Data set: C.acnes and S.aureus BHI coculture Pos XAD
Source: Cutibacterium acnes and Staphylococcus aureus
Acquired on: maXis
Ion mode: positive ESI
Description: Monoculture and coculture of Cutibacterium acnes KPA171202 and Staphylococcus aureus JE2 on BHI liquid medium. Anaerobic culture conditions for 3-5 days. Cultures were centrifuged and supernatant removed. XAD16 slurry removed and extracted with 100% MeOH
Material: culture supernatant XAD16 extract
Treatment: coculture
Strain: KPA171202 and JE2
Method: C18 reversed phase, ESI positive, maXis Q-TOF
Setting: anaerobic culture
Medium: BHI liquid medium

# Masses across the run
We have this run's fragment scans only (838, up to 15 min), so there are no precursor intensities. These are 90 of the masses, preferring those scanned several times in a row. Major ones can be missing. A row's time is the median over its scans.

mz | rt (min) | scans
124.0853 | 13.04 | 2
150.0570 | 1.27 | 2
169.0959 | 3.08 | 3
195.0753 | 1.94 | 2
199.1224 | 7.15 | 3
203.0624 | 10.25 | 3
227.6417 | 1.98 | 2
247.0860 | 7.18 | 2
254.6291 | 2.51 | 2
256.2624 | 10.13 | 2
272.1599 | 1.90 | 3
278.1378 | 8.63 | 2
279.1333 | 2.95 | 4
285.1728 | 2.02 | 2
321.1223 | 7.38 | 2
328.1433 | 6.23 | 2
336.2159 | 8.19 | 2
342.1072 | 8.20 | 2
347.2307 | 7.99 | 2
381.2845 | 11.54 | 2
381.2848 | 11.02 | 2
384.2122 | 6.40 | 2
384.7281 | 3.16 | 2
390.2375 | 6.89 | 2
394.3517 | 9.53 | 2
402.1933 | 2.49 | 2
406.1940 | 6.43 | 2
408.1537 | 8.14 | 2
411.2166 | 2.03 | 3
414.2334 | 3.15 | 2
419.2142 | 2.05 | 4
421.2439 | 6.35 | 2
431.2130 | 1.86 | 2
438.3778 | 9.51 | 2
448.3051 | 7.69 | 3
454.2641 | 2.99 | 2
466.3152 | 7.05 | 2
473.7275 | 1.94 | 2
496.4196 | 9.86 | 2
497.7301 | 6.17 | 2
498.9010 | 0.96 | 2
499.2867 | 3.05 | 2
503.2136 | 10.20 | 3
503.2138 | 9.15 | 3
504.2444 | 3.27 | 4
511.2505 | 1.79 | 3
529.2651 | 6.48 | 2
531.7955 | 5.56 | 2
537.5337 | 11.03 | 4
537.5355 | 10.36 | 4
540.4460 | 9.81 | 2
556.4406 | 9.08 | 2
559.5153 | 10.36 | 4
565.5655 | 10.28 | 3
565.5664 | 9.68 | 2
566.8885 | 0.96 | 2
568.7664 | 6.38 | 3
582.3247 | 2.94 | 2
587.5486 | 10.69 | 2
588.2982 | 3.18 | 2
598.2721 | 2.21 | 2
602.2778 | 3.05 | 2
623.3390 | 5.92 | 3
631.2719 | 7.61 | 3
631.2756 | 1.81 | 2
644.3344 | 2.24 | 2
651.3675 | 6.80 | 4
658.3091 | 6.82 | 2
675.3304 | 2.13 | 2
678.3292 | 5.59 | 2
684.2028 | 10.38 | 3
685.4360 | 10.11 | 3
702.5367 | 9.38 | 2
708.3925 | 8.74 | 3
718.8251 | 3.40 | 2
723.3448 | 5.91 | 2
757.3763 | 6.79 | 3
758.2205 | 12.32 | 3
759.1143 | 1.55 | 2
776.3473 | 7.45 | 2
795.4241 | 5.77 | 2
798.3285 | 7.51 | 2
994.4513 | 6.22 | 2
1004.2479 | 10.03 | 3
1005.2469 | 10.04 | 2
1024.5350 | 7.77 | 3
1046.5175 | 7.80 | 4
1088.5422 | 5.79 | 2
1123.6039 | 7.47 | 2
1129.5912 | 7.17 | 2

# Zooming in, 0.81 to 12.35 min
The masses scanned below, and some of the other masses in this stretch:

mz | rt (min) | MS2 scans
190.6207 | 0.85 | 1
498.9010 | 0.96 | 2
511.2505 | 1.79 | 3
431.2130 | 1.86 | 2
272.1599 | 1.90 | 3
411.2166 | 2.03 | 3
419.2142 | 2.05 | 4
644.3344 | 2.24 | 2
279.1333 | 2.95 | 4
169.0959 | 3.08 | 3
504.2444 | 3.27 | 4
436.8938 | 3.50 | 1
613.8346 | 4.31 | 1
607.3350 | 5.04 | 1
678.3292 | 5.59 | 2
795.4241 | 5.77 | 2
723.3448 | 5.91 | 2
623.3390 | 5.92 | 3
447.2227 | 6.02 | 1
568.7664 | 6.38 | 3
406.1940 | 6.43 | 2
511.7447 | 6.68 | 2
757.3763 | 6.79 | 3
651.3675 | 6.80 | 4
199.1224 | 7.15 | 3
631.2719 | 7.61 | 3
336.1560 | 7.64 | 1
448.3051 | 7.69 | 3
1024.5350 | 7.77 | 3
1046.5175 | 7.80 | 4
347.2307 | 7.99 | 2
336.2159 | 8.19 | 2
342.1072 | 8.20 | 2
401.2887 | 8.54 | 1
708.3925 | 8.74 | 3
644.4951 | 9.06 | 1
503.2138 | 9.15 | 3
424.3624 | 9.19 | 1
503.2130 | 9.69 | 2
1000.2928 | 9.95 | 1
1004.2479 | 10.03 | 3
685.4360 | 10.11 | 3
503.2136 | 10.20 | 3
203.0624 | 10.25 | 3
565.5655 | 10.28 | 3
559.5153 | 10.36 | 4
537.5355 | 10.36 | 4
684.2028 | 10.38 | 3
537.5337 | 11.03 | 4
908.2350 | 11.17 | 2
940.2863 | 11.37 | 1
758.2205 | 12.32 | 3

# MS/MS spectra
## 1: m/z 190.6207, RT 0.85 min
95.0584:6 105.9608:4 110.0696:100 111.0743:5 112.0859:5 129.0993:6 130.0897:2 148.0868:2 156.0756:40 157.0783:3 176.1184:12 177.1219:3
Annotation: No annotation.

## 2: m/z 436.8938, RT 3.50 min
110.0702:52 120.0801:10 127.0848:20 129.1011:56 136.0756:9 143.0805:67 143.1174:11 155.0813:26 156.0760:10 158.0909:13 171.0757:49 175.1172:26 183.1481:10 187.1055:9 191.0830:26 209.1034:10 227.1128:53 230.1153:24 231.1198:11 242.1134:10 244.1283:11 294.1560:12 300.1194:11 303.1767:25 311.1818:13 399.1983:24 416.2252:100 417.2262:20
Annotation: Fragments with one fitting formula: 158.0909 C6H12N3O2+, 143.1174 C7H15N2O+, 143.0805 C6H11N2O2+, 129.1011 C6H13N2O+, 110.0702 C5H8N3+. Commonly read as 110.0702 (histidine immonium), though other structures fit.

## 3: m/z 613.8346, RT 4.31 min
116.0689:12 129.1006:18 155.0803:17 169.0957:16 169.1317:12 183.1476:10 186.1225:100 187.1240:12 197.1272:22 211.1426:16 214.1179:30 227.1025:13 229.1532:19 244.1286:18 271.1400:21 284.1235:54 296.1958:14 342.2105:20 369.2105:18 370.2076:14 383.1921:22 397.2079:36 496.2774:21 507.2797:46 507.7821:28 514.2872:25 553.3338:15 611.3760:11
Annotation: Fragments with one fitting formula: 155.0803 C7H11N2O2+.

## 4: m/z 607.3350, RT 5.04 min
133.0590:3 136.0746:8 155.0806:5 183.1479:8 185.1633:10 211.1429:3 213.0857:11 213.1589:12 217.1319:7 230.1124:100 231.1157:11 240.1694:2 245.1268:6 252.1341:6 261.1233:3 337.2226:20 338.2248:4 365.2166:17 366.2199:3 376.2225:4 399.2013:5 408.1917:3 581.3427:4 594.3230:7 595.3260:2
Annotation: Fragments with one fitting formula: 155.0806 C7H11N2O2+, 136.0746 C8H10NO+.

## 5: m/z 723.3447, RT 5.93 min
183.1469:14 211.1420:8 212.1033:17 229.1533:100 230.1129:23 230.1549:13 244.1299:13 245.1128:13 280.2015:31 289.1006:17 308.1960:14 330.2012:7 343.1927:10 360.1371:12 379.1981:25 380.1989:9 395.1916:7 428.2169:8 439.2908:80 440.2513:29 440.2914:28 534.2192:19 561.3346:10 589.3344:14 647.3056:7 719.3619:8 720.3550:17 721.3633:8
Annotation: Candidate ion formulas, none certain: C37H52N2NaO11+ 0.11.

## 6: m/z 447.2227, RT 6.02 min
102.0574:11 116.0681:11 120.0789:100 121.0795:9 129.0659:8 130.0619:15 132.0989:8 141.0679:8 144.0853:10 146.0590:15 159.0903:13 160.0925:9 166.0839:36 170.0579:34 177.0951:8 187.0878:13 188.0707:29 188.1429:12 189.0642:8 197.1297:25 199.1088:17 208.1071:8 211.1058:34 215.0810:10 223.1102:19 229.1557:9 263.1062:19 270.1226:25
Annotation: Tentative composition C22H31N4O6+. Another ion of the same compound would help confirm this.

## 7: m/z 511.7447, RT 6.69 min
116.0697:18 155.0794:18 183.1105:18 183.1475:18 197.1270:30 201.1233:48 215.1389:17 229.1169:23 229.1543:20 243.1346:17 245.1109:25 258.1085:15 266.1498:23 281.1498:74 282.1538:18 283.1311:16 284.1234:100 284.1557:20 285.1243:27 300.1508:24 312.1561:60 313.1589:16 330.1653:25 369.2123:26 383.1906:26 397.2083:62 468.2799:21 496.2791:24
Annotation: Fragments with one fitting formula: 116.0697 C5H10NO2+.

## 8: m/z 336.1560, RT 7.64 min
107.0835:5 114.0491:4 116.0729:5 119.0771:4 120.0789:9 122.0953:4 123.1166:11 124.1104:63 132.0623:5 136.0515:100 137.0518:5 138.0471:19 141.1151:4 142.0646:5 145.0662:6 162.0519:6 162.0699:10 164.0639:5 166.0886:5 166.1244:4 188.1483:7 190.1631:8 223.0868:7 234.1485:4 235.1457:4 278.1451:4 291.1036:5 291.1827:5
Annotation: Fragments with one fitting formula: 142.0646 C10H8N+, 124.1104 C8H14N+.

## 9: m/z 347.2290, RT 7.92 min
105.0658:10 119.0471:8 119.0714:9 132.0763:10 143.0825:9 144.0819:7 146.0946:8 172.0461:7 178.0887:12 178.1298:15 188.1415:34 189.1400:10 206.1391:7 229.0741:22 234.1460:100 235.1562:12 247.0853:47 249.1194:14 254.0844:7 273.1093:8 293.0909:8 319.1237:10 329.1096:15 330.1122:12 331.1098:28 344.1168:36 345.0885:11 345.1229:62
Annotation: Tentative composition C15H31N4O5+. The call may need more than this one scan.

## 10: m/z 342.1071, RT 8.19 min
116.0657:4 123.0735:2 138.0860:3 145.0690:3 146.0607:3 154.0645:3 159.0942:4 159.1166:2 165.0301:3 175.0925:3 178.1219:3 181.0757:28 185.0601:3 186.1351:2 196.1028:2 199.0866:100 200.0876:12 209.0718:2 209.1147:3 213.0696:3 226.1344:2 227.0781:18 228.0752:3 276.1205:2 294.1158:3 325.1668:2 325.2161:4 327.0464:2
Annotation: Tentative composition C17H16N3O5+. This scan alone may not settle the call.

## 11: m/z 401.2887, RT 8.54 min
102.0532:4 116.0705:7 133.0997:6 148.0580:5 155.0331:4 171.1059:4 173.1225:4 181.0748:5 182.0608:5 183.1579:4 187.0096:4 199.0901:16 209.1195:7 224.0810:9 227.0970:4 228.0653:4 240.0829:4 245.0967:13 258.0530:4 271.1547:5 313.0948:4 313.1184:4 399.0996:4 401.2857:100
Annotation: Fragments with one fitting formula: 155.0331 C7H7O4+, 133.0997 C10H13+.

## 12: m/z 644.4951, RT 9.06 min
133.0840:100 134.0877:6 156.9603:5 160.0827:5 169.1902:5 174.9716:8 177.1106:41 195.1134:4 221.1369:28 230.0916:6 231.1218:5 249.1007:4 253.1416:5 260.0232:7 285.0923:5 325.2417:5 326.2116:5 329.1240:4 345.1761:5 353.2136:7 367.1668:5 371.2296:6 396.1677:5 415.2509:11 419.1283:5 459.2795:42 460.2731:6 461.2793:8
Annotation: [M+NH4]+ of C32H66O11; a weak lead is CCCCCCCCCCCCOCCOCCOCCOCCOCCOCCOCCOCCOCCOCCO or something close to it. Class: Organooxygen compounds. This scan alone may not settle the call.
Chance of each structure for C32H66O11 [M+NH4]+: CCCCCCCCCCCCOCCOCCOCCOCCOCCOCCOCCOCCOCCOCCO (17%); CCCCCCCCCCC(C)OCCOCCOCCOCCOCCOCCOCCOCCOCCOCCO (in silico) (3%); other (80%)

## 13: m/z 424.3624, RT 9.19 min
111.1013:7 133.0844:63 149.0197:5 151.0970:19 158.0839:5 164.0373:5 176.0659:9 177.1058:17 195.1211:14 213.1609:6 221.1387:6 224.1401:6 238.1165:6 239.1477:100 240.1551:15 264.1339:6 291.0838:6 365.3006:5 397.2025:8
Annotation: [M+NH4]+ of C22H46O6; a weak lead is Laureth-5, CCCCCCCCCCCCOCCOCCOCCOCCOCCO or something close to it. This scan alone may not settle the call.

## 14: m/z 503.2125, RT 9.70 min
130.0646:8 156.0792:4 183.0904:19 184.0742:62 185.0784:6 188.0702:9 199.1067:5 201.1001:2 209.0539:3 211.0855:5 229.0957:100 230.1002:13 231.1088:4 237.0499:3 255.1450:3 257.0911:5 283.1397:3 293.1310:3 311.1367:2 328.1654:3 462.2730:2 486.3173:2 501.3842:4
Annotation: Fragments with one fitting formula: 130.0646 C9H8N+. Candidate ion formulas, none certain: C24H31N4O8+ 0.09.

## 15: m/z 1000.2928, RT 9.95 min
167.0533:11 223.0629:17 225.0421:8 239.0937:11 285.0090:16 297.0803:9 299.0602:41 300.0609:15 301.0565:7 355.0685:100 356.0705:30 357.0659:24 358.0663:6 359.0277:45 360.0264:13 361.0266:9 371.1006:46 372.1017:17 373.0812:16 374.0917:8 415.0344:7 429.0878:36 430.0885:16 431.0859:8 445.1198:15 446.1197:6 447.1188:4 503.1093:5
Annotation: Likely siloxane background ion.

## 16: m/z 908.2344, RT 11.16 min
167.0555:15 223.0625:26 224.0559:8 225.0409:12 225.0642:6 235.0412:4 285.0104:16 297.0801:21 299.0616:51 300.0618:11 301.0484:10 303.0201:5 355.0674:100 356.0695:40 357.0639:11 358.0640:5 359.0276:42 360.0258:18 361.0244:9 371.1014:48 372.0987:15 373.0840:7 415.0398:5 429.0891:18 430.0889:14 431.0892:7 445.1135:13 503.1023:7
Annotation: Likely siloxane background ion.

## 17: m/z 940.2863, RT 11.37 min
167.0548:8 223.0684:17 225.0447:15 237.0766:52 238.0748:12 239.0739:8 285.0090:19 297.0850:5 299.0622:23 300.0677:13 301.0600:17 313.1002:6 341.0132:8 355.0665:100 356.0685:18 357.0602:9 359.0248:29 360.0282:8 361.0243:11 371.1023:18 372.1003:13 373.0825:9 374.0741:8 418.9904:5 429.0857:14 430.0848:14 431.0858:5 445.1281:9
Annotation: Likely siloxane background ion. This scan alone may not settle the call.

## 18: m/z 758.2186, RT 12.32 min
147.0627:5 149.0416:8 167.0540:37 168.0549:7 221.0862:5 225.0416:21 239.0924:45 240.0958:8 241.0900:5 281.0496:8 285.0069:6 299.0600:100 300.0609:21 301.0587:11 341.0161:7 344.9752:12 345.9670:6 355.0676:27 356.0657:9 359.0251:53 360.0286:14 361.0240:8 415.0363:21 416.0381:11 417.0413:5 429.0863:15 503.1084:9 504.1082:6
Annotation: Likely siloxane background ion.

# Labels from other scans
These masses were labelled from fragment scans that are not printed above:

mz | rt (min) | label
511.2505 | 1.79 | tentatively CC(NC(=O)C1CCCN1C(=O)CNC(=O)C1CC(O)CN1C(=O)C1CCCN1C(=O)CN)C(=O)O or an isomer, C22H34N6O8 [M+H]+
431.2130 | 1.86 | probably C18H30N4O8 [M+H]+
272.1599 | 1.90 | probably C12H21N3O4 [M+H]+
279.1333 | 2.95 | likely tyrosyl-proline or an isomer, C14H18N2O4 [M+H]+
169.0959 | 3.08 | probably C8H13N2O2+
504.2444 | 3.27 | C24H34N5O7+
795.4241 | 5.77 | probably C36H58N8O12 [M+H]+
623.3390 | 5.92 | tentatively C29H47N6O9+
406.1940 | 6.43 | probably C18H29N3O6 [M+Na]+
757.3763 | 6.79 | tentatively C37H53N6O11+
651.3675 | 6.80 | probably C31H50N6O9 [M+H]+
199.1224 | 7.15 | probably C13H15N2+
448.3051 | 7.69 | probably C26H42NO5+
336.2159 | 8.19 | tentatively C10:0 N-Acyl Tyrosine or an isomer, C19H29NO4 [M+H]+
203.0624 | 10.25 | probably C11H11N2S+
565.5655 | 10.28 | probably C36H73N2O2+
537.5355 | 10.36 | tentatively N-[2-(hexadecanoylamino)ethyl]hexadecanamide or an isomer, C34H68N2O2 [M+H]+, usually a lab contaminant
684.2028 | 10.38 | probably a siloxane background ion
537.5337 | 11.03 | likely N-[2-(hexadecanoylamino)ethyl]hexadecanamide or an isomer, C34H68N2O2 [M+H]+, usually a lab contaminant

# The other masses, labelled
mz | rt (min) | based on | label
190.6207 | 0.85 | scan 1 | not assigned
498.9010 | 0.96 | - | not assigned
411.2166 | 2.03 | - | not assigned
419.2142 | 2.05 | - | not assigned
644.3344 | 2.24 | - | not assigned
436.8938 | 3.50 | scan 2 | not assigned
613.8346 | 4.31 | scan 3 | not assigned
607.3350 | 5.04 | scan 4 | not assigned
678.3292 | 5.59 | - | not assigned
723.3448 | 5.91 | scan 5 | not assigned
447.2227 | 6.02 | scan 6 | tentatively C22H31N4O6+
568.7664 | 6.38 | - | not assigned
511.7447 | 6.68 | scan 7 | not assigned
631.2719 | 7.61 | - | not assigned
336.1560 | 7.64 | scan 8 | not assigned
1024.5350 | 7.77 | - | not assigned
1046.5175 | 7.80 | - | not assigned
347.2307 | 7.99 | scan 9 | tentatively C15H31N4O5+
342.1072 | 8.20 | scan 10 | tentatively C17H16N3O5+
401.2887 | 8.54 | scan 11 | not assigned
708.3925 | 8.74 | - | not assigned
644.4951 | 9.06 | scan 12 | tentatively CCCCCCCCCCCCOCCOCCOCCOCCOCCOCCOCCOCCOCCOCCO or an isomer, C32H66O11 [M+NH4]+, usually a lab contaminant
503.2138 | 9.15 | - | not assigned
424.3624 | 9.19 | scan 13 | tentatively Laureth-5 or an isomer, C22H46O6 [M+NH4]+, usually a lab contaminant
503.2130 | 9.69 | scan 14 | not assigned
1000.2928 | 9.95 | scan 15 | probably a siloxane background ion
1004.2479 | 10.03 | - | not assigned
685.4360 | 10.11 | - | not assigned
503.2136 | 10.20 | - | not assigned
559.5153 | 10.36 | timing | probably [M+Na]+ of the molecule that gives 537.5355 (tentatively N-[2-(hexadecanoylamino)ethyl]hexadecanamide or an isomer), usually a lab contaminant
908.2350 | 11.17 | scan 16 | probably a siloxane background ion
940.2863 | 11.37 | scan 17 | probably a siloxane background ion
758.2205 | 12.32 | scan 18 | probably a siloxane background ion

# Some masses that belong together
- At 10.36 min, 2 masses probably come from one molecule, tentatively N-[2-(hexadecanoylamino)ethyl]hexadecanamide or an isomer (C34H68N2O2), usually a lab contaminant: 537.5355 [M+H]+ and 559.5153 [M+Na]+.